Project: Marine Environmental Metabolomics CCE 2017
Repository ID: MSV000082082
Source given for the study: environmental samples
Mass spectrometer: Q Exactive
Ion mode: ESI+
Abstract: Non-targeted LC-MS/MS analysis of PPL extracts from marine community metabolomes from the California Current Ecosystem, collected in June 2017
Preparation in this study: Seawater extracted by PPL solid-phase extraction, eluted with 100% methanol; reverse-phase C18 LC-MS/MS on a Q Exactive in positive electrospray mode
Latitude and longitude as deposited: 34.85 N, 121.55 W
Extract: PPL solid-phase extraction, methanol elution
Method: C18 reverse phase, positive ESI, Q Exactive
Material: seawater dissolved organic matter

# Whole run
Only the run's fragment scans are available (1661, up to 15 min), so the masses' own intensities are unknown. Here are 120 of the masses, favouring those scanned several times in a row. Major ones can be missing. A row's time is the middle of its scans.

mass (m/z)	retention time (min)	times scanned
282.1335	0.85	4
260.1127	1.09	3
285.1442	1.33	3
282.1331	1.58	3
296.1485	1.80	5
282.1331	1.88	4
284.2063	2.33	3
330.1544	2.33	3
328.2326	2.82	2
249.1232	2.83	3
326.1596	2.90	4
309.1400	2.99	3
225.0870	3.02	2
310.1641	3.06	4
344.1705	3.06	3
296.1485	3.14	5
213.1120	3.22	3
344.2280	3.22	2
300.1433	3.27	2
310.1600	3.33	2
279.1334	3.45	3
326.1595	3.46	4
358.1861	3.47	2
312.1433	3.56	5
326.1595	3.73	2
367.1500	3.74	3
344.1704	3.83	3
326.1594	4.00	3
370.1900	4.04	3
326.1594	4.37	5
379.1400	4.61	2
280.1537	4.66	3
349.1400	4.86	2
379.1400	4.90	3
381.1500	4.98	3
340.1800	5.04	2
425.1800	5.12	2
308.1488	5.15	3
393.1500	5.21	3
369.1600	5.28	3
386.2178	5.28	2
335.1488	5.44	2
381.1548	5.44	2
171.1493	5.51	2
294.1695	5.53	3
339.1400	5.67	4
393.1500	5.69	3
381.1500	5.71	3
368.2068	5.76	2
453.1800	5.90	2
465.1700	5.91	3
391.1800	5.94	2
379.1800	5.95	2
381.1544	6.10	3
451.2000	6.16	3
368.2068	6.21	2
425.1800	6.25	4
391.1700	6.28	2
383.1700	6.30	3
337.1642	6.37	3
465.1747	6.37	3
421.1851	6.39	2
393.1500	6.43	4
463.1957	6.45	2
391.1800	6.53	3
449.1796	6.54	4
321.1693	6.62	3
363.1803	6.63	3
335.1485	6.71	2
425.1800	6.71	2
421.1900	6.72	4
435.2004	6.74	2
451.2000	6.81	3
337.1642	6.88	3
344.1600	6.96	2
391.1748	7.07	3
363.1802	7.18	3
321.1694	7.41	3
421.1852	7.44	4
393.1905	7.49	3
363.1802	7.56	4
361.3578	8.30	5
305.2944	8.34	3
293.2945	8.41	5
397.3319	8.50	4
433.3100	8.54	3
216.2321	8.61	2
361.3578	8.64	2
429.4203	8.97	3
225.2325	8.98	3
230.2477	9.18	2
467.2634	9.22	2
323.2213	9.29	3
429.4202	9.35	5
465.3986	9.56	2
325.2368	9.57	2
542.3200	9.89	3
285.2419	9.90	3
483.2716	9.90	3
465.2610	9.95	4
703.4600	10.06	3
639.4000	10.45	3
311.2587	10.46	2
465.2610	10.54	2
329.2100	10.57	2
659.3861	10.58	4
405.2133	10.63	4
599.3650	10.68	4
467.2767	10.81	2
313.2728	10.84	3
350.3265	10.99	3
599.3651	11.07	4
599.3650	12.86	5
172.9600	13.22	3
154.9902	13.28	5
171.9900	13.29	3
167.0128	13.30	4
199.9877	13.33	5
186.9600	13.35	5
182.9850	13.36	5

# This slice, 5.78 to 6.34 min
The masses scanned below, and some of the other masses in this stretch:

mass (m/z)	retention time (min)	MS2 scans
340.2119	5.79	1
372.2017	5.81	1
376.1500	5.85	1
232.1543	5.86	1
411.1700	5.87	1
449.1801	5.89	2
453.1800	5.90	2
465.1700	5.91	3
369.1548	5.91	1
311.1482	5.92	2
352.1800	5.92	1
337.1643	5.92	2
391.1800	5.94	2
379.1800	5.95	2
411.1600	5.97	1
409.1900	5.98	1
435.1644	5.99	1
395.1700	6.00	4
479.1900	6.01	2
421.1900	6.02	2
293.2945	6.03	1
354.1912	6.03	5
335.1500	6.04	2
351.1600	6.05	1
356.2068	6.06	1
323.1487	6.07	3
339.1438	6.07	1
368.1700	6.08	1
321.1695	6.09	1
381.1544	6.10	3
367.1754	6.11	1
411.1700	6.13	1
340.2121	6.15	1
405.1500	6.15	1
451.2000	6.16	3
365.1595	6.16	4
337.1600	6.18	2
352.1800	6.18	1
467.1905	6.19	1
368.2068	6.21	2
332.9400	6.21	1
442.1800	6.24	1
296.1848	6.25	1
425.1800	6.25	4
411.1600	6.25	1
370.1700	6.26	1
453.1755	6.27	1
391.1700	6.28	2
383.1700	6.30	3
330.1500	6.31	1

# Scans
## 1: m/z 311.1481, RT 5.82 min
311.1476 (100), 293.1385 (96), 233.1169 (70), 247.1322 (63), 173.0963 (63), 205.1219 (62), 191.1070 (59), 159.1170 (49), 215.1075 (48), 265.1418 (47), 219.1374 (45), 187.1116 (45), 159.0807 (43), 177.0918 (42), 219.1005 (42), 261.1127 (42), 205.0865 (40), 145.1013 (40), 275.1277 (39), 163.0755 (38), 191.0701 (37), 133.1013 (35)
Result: Ion C16H23O6+, likely [M+H]+ of C16H22O6; structure open. Confidence 0.95.
Peaks:
  133.1013 C10H13+
  159.0807 C11H11O+
  159.1170 C12H15+
  163.0755 C10H11O2+
  173.0963 C12H13O+
  177.0918 C11H13O2+
  187.1116 C13H15O+
  191.0701 C11H11O3+
  191.1070 C12H15O2+
  205.0865 C12H13O3+
  205.1219 C13H17O2+
  215.1075 C14H15O2+
  219.1374 C14H19O2+ (loss of C2H4O4)
  233.1169 C14H17O3+ (loss of C2H6O3)
  247.1322 C15H19O3+ (loss of CH2O2 + H2O)
  261.1127 C15H17O4+
  275.1277 C16H19O4+ (loss of 2 H2O)
  293.1385 C16H21O5+ (loss of H2O)
  311.1476 C16H23O6+ (precursor)

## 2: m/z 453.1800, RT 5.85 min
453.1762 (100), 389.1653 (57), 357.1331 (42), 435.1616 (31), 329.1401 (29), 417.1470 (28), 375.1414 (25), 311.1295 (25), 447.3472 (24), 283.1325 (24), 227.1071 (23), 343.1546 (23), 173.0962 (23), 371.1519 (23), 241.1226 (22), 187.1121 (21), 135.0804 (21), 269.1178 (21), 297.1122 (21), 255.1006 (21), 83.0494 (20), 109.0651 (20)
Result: Reads as metal adduct ion. Confidence 0.53.

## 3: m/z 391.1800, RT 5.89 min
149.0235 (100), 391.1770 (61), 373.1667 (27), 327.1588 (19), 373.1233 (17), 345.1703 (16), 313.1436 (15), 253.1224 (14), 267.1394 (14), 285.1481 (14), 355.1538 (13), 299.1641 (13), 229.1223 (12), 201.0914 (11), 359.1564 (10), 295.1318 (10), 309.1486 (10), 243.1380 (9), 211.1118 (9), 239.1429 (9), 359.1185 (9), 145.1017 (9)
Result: No formula scored well. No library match.

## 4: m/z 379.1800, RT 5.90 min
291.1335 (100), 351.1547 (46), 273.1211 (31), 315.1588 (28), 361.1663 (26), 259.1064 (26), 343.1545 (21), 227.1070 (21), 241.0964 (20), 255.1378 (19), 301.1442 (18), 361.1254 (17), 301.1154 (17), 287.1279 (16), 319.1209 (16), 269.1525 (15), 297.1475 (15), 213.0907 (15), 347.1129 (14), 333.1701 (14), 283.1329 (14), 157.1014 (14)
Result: Reads as metal adduct ion. Confidence 0.55.

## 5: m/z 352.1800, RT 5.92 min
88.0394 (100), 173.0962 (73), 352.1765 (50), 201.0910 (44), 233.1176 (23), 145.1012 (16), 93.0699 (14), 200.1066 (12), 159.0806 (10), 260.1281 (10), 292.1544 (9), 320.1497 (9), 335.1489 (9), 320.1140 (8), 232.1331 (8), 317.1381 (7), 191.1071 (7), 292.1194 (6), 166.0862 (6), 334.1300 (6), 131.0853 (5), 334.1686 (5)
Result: Likely calcium adduct ion: CaC17H30NO4+. Confidence 0.68.

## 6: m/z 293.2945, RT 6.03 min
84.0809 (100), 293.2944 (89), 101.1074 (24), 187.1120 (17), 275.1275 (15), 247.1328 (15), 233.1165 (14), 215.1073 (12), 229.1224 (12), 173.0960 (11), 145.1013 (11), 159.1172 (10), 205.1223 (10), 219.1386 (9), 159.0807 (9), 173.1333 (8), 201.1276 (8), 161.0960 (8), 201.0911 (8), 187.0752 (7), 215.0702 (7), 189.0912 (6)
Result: Small ions: 101.1074 C5H13N2+, 84.0809 C5H10N+. Formula candidates: C19H37N2+ 0.11. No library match.

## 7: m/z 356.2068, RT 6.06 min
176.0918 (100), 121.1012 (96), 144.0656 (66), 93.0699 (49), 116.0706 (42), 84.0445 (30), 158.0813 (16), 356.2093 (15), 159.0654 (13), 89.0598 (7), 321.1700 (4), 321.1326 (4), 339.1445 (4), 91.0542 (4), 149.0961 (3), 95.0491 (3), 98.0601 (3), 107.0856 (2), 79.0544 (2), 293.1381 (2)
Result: Ion formula C18H30NO6+; adduct and structure open. Confidence 1.00.
Peaks:
  84.0445 C4H6NO+
  89.0598 C4H9O2+
  93.0699 C7H9+
  116.0706 C5H10NO2+
  121.1012 C9H13+
  144.0656 C6H10NO3+
  158.0813 C7H12NO3+
  159.0654 C7H11O4+
  176.0918 C7H14NO4+
  321.1700 C18H25O5+ (loss of H2O + NH3)
  356.2093 C18H30NO6+ (precursor)

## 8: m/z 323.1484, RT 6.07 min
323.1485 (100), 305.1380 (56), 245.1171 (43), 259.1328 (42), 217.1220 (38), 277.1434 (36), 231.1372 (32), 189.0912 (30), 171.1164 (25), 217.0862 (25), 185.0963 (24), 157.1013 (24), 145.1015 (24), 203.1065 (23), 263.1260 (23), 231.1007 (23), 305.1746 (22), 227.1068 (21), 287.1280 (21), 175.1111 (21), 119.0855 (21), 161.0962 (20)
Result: Ion C17H23O6+, likely [M+H]+ of C17H22O6; structure open. Confidence 0.90.
Peaks:
  119.0855 C9H11+
  161.0962 C11H13O+
  171.1164 C13H15+
  175.1111 C12H15O+
  185.0963 C13H13O+
  189.0912 C12H13O2+
  203.1065 C13H15O2+
  217.0862 C13H13O3+
  217.1220 C14H17O2+
  227.1068 C15H15O2+
  231.1007 C14H15O3+ (loss of C3H8O3)
  231.1372 C15H19O2+ (loss of C2H4O4)
  245.1171 C15H17O3+ (loss of C2H6O3)
  259.1328 C16H19O3+ (loss of CH2O2 + H2O)
  277.1434 C16H21O4+ (loss of CH2O2)
  287.1280 C17H19O4+ (loss of 2 H2O)
  305.1380 C17H21O5+ (loss of H2O)
  323.1485 C17H23O6+ (precursor)

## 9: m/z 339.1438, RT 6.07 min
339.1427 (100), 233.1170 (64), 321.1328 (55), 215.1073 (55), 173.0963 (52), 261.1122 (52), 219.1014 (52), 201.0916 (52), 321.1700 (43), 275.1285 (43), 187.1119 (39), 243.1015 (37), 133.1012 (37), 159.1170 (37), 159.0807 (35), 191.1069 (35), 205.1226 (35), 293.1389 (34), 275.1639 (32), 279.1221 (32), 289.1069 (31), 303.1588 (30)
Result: Ion formula C17H23O7+; adduct and structure open. Confidence 1.00.
Peaks:
  133.1012 C10H13+
  159.0807 C11H11O+
  159.1170 C12H15+
  173.0963 C12H13O+
  187.1119 C13H15O+
  191.1069 C12H15O2+
  201.0916 C13H13O2+
  205.1226 C13H17O2+
  215.1073 C14H15O2+
  219.1014 C13H15O3+
  233.1170 C14H17O3+
  243.1015 C15H15O3+
  261.1122 C15H17O4+ (loss of C2H6O3)
  275.1285 C16H19O4+ (loss of CH2O2 + H2O)
  279.1221 C15H19O5+ (loss of C2H4O2)
  289.1069 C16H17O5+
  293.1389 C16H21O5+ (loss of CH2O2)
  321.1328 C17H21O6+ (loss of H2O)
  339.1427 C17H23O7+ (precursor)

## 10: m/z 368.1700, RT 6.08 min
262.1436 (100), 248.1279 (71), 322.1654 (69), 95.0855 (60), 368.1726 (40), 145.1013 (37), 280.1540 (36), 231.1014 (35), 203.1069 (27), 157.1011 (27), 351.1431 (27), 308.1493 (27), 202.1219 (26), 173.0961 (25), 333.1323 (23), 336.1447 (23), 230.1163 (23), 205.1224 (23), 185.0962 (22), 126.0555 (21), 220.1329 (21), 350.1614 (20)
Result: Ion formula C18H26NO7+; adduct and structure open. Confidence 0.99.
Peaks:
  95.0855 C7H11+
  126.0555 C6H8NO2+
  173.0961 C12H13O+
  185.0962 C13H13O+
  202.1219 C13H16NO+
  203.1069 C13H15O2+
  205.1224 C13H17O2+
  220.1329 C13H18NO2+
  231.1014 C14H15O3+
  248.1279 C14H18NO3+
  262.1436 C15H20NO3+
  280.1540 C15H22NO4+ (loss of C3H4O3)
  308.1493 C16H22NO5+ (loss of C2H4O2)
  322.1654 C17H24NO5+ (loss of CH2O2)
  333.1323 C18H21O6+ (loss of H2O + NH3)
  336.1447 C17H22NO6+ (loss of CH4O)
  351.1431 C18H23O7+ (loss of NH3)
  368.1726 C18H26NO7+ (precursor)

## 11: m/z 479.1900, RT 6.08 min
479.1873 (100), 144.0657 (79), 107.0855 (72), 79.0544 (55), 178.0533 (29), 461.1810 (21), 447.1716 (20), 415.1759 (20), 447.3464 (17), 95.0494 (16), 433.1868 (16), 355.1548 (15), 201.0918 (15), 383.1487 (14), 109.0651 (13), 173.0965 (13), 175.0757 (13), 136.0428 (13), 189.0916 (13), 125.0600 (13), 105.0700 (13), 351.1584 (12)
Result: Neutral losses: H2O to 461.1810. Small ions: 144.0657 C6H10NO3+, 125.0600 C7H9O2+, 109.0651 C7H9O+, 107.0855 C8H11+, 105.0700 C8H9+, 95.0494 C6H7O+, 79.0544 C6H7+. No formula scored well. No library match.

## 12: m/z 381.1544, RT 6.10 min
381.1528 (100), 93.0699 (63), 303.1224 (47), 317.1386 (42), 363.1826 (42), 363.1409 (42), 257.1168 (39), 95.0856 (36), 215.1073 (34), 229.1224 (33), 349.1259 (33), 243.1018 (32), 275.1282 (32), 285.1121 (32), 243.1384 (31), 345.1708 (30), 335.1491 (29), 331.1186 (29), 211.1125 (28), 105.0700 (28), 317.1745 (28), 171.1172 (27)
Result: Ion C19H25O8+, likely [M+H]+ of C19H24O8; structure open. Confidence 0.81.
Peaks:
  93.0699 C7H9+
  95.0856 C7H11+
  105.0700 C8H9+
  171.1172 C13H15+
  211.1125 C15H15O+
  215.1073 C14H15O2+
  229.1224 C15H17O2+
  243.1018 C15H15O3+
  243.1384 C16H19O2+
  257.1168 C16H17O3+
  275.1282 C16H19O4+
  285.1121 C17H17O4+
  303.1224 C17H19O5+ (loss of C2H6O3)
  317.1386 C18H21O5+ (loss of CH2O2 + H2O)
  331.1186 C18H19O6+
  335.1491 C18H23O6+ (loss of CH2O2)
  381.1528 C19H25O8+ (precursor)

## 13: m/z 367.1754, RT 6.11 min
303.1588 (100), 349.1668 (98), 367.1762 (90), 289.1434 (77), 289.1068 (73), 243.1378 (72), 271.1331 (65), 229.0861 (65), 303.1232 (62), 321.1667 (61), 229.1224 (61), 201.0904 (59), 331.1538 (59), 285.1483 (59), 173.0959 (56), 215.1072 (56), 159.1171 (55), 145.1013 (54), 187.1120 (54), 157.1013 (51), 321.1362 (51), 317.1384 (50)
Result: Ion C19H27O7+, likely [M+H]+ of C19H26O7; structure open. Confidence 0.92.
Peaks:
  159.1171 C12H15+
  173.0959 C12H13O+
  187.1120 C13H15O+
  201.0904 C13H13O2+
  215.1072 C14H15O2+
  229.1224 C15H17O2+
  243.1378 C16H19O2+
  271.1331 C17H19O3+
  285.1483 C18H21O3+
  289.1068 C16H17O5+
  289.1434 C17H21O4+ (loss of C2H6O3)
  303.1232 C17H19O5+
  303.1588 C18H23O4+ (loss of CH2O2 + H2O)
  317.1384 C18H21O5+
  331.1538 C19H23O5+ (loss of 2 H2O)
  367.1762 C19H27O7+ (precursor)

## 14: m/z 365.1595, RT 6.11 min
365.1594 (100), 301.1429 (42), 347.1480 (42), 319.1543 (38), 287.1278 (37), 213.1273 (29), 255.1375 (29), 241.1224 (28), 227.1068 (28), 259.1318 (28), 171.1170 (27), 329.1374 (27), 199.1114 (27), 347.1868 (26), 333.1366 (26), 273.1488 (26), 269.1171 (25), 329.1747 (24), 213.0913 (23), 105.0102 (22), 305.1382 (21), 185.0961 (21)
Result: Ion formula C19H25O7+; adduct and structure open. Confidence 1.00.
Peaks:
  171.1170 C13H15+
  185.0961 C13H13O+
  199.1114 C14H15O+
  213.0913 C14H13O2+
  213.1273 C15H17O+
  227.1068 C15H15O2+
  241.1224 C16H17O2+
  255.1375 C17H19O2+
  269.1171 C17H17O3+
  273.1488 C17H21O3+ (loss of C2H4O4)
  287.1278 C17H19O4+ (loss of C2H6O3)
  301.1429 C18H21O4+ (loss of CH2O2 + H2O)
  305.1382 C17H21O5+ (loss of C2H4O2)
  319.1543 C18H23O5+ (loss of CH2O2)
  329.1374 C19H21O5+ (loss of 2 H2O)
  347.1480 C19H23O6+ (loss of H2O)
  365.1594 C19H25O7+ (precursor)

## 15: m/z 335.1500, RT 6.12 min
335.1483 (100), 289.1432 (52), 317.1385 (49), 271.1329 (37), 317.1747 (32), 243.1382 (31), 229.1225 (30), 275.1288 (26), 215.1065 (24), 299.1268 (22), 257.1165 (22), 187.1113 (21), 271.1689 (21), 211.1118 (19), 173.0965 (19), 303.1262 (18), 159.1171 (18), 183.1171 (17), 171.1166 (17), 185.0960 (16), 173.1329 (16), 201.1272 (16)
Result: Ion C18H23O6+, likely [M+H]+ of C18H22O6; structure open. Confidence 0.74.
Peaks:
  159.1171 C12H15+
  171.1166 C13H15+
  173.0965 C12H13O+
  173.1329 C13H17+
  183.1171 C14H15+
  185.0960 C13H13O+
  187.1113 C13H15O+
  201.1272 C14H17O+
  211.1118 C15H15O+
  215.1065 C14H15O2+
  229.1225 C15H17O2+
  243.1382 C16H19O2+ (loss of C2H4O4)
  257.1165 C16H17O3+ (loss of C2H6O3)
  271.1329 C17H19O3+ (loss of CH2O2 + H2O)
  275.1288 C16H19O4+ (loss of C2H4O2)
  289.1432 C17H21O4+ (loss of CH2O2)
  299.1268 C18H19O4+ (loss of 2 H2O)
  317.1385 C18H21O5+ (loss of H2O)
  335.1483 C18H23O6+ (precursor)

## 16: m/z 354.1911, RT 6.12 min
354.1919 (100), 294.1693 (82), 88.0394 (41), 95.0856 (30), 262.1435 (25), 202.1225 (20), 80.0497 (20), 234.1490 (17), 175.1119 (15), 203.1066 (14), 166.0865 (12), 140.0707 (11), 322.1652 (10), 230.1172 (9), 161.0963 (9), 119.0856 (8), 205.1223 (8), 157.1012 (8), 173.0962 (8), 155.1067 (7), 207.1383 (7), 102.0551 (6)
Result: Ion formula C18H28NO6+; adduct and structure open. Confidence 0.99.
Peaks:
  80.0497 C5H6N+
  88.0394 C3H6NO2+
  95.0856 C7H11+
  102.0551 C4H8NO2+
  119.0856 C9H11+
  140.0707 C7H10NO2+
  155.1067 C9H15O2+
  161.0963 C11H13O+
  166.0865 C9H12NO2+
  173.0962 C12H13O+
  175.1119 C12H15O+
  202.1225 C13H16NO+
  203.1066 C13H15O2+
  205.1223 C13H17O2+
  207.1383 C13H19O2+
  234.1490 C14H20NO2+
  262.1435 C15H20NO3+ (loss of C3H8O3)
  294.1693 C16H24NO4+ (loss of C2H4O2)
  322.1652 C17H24NO5+ (loss of CH4O)
  354.1919 C18H28NO6+ (precursor)

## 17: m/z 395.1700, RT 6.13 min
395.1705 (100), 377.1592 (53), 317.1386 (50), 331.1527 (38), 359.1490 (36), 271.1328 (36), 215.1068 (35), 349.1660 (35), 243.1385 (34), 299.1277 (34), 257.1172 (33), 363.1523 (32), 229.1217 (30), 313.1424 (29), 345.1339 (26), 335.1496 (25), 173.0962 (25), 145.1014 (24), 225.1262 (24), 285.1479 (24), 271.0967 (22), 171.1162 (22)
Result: Ion C20H27O8+, likely [M+H]+ of C20H26O8; structure open. Confidence 0.95.
Peaks:
  171.1162 C13H15+
  173.0962 C12H13O+
  215.1068 C14H15O2+
  229.1217 C15H17O2+
  243.1385 C16H19O2+
  257.1172 C16H17O3+
  271.1328 C17H19O3+
  285.1479 C18H21O3+
  299.1277 C18H19O4+
  313.1424 C19H21O4+
  317.1386 C18H21O5+ (loss of C2H6O3)
  335.1496 C18H23O6+ (loss of C2H4O2)
  345.1339 C19H21O6+
  349.1660 C19H25O6+ (loss of CH2O2)
  359.1490 C20H23O6+ (loss of 2 H2O)
  377.1592 C20H25O7+ (loss of H2O)
  395.1705 C20H27O8+ (precursor)

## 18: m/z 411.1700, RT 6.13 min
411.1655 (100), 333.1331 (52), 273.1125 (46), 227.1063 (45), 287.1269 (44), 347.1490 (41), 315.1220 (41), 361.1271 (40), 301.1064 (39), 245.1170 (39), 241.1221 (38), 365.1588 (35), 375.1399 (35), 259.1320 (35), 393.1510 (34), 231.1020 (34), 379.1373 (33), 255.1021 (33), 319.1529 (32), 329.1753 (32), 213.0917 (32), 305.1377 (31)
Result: Likely calcium adduct ion: CaC16H34NO6Cl+. Confidence 0.74.

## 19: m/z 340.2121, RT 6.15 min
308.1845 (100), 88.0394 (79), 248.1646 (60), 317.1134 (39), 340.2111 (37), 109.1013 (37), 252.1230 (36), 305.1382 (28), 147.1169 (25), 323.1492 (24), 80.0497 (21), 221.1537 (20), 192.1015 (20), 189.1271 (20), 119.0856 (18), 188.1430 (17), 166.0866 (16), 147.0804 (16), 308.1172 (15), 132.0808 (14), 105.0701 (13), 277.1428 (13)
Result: Ion C18H30NO5+, likely [M+H]+ of C18H29NO5; structure open. Confidence 0.85.
Peaks:
  80.0497 C5H6N+
  88.0394 C3H6NO2+
  105.0701 C8H9+
  109.1013 C8H13+
  119.0856 C9H11+
  132.0808 C9H10N+
  147.0804 C10H11O+
  147.1169 C11H15+
  166.0866 C9H12NO2+
  188.1430 C13H18N+
  189.1271 C13H17O+
  192.1015 C11H14NO2+
  221.1537 C14H21O2+
  248.1646 C15H22NO2+ (loss of C3H8O3)
  252.1230 C13H18NO4+ (loss of C5H12O)
  277.1428 C16H21O4+
  340.2111 C18H30NO5+ (precursor)

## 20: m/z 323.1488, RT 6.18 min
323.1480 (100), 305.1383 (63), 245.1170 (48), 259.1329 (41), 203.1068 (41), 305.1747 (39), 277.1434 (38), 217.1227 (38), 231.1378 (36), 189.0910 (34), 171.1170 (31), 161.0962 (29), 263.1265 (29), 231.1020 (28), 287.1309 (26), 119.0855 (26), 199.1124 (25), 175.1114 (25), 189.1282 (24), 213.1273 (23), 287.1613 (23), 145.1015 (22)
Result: Ion formula C17H23O6+; adduct and structure open. Confidence 1.00.
Peaks:
  119.0855 C9H11+
  161.0962 C11H13O+
  171.1170 C13H15+
  175.1114 C12H15O+
  189.0910 C12H13O2+
  189.1282 C13H17O+
  199.1124 C14H15O+
  203.1068 C13H15O2+
  213.1273 C15H17O+
  217.1227 C14H17O2+
  231.1020 C14H15O3+ (loss of C3H8O3)
  231.1378 C15H19O2+ (loss of C2H4O4)
  245.1170 C15H17O3+ (loss of C2H6O3)
  259.1329 C16H19O3+ (loss of CH2O2 + H2O)
  277.1434 C16H21O4+ (loss of CH2O2)
  305.1383 C17H21O5+ (loss of H2O)
  323.1480 C17H23O6+ (precursor)

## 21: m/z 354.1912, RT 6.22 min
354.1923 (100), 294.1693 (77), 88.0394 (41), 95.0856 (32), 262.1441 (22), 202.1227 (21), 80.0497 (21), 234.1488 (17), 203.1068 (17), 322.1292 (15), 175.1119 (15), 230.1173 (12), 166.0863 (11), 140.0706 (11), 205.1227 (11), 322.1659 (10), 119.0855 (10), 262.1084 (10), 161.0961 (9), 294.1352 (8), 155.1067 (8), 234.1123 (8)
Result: Ion C18H28NO6+, likely [M+H]+ of C18H27NO6; structure open. Confidence 0.95.
Peaks:
  80.0497 C5H6N+
  88.0394 C3H6NO2+
  95.0856 C7H11+
  119.0855 C9H11+
  140.0706 C7H10NO2+
  155.1067 C9H15O2+
  161.0961 C11H13O+
  166.0863 C9H12NO2+
  175.1119 C12H15O+
  202.1227 C13H16NO+
  203.1068 C13H15O2+
  205.1227 C13H17O2+
  234.1123 C13H16NO3+
  234.1488 C14H20NO2+
  262.1441 C15H20NO3+ (loss of C3H8O3)
  294.1693 C16H24NO4+ (loss of C2H4O2)
  322.1659 C17H24NO5+ (loss of CH4O)
  354.1923 C18H28NO6+ (precursor)
Ranked candidates for C18H27NO6 [M+H]+:
  COC(=O)CC1C(C(C)=CC=CC(C)C(=O)OC)CNC1C(=O)OC (in silico) 14%
  not listed 86%

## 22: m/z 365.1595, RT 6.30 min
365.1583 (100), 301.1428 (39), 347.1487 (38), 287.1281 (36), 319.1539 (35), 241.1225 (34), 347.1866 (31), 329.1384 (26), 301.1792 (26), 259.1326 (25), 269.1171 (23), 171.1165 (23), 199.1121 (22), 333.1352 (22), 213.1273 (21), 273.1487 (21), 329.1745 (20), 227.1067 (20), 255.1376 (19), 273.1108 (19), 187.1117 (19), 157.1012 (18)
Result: Ion formula C19H25O7+; adduct and structure open. Confidence 1.00.
Peaks:
  171.1165 C13H15+
  187.1117 C13H15O+
  199.1121 C14H15O+
  213.1273 C15H17O+
  227.1067 C15H15O2+
  241.1225 C16H17O2+
  255.1376 C17H19O2+
  259.1326 C16H19O3+
  269.1171 C17H17O3+
  273.1487 C17H21O3+ (loss of C2H4O4)
  287.1281 C17H19O4+ (loss of C2H6O3)
  301.1428 C18H21O4+ (loss of CH2O2 + H2O)
  319.1539 C18H23O5+ (loss of CH2O2)
  329.1384 C19H21O5+ (loss of 2 H2O)
  347.1487 C19H23O6+ (loss of H2O)
  365.1583 C19H25O7+ (precursor)

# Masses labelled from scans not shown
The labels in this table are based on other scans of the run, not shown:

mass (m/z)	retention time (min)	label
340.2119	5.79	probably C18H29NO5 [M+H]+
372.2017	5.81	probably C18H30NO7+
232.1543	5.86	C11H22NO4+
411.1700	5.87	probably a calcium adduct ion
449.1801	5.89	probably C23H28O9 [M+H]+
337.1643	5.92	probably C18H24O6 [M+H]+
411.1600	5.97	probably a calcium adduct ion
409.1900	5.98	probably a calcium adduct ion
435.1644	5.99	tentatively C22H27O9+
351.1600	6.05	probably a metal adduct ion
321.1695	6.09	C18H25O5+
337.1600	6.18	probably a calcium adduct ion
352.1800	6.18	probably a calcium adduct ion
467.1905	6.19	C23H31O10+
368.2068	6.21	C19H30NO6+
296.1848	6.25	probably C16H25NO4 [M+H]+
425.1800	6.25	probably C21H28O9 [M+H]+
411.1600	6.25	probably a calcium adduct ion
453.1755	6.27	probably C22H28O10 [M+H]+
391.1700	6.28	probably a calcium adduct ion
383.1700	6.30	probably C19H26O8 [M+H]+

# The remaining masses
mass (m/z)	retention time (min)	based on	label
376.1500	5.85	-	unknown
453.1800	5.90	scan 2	probably a metal adduct ion
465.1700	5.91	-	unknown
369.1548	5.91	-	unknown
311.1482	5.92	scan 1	probably C16H22O6 [M+H]+
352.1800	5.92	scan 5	probably a calcium adduct ion
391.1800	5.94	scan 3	unknown
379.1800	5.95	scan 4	probably a metal adduct ion
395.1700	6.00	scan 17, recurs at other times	probably C20H26O8 [M+H]+ (perhaps background, or a peak's tail)
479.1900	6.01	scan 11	unknown
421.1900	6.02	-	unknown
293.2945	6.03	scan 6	unknown
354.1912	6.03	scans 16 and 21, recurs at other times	probably C18H27NO6 [M+H]+ (perhaps background, or a peak's tail)
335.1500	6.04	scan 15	probably C18H22O6 [M+H]+
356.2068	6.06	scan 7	C18H30NO6+
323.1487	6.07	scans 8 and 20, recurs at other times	probably C17H22O6 [M+H]+ (perhaps background, or a peak's tail)
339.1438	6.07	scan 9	C17H23O7+
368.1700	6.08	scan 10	C18H26NO7+
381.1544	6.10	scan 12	probably C19H24O8 [M+H]+
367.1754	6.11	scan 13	probably C19H26O7 [M+H]+
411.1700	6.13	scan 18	probably a calcium adduct ion
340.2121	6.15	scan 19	probably C18H29NO5 [M+H]+
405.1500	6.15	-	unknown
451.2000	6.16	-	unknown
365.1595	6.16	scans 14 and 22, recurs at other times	C19H25O7+ (perhaps background, or a peak's tail)
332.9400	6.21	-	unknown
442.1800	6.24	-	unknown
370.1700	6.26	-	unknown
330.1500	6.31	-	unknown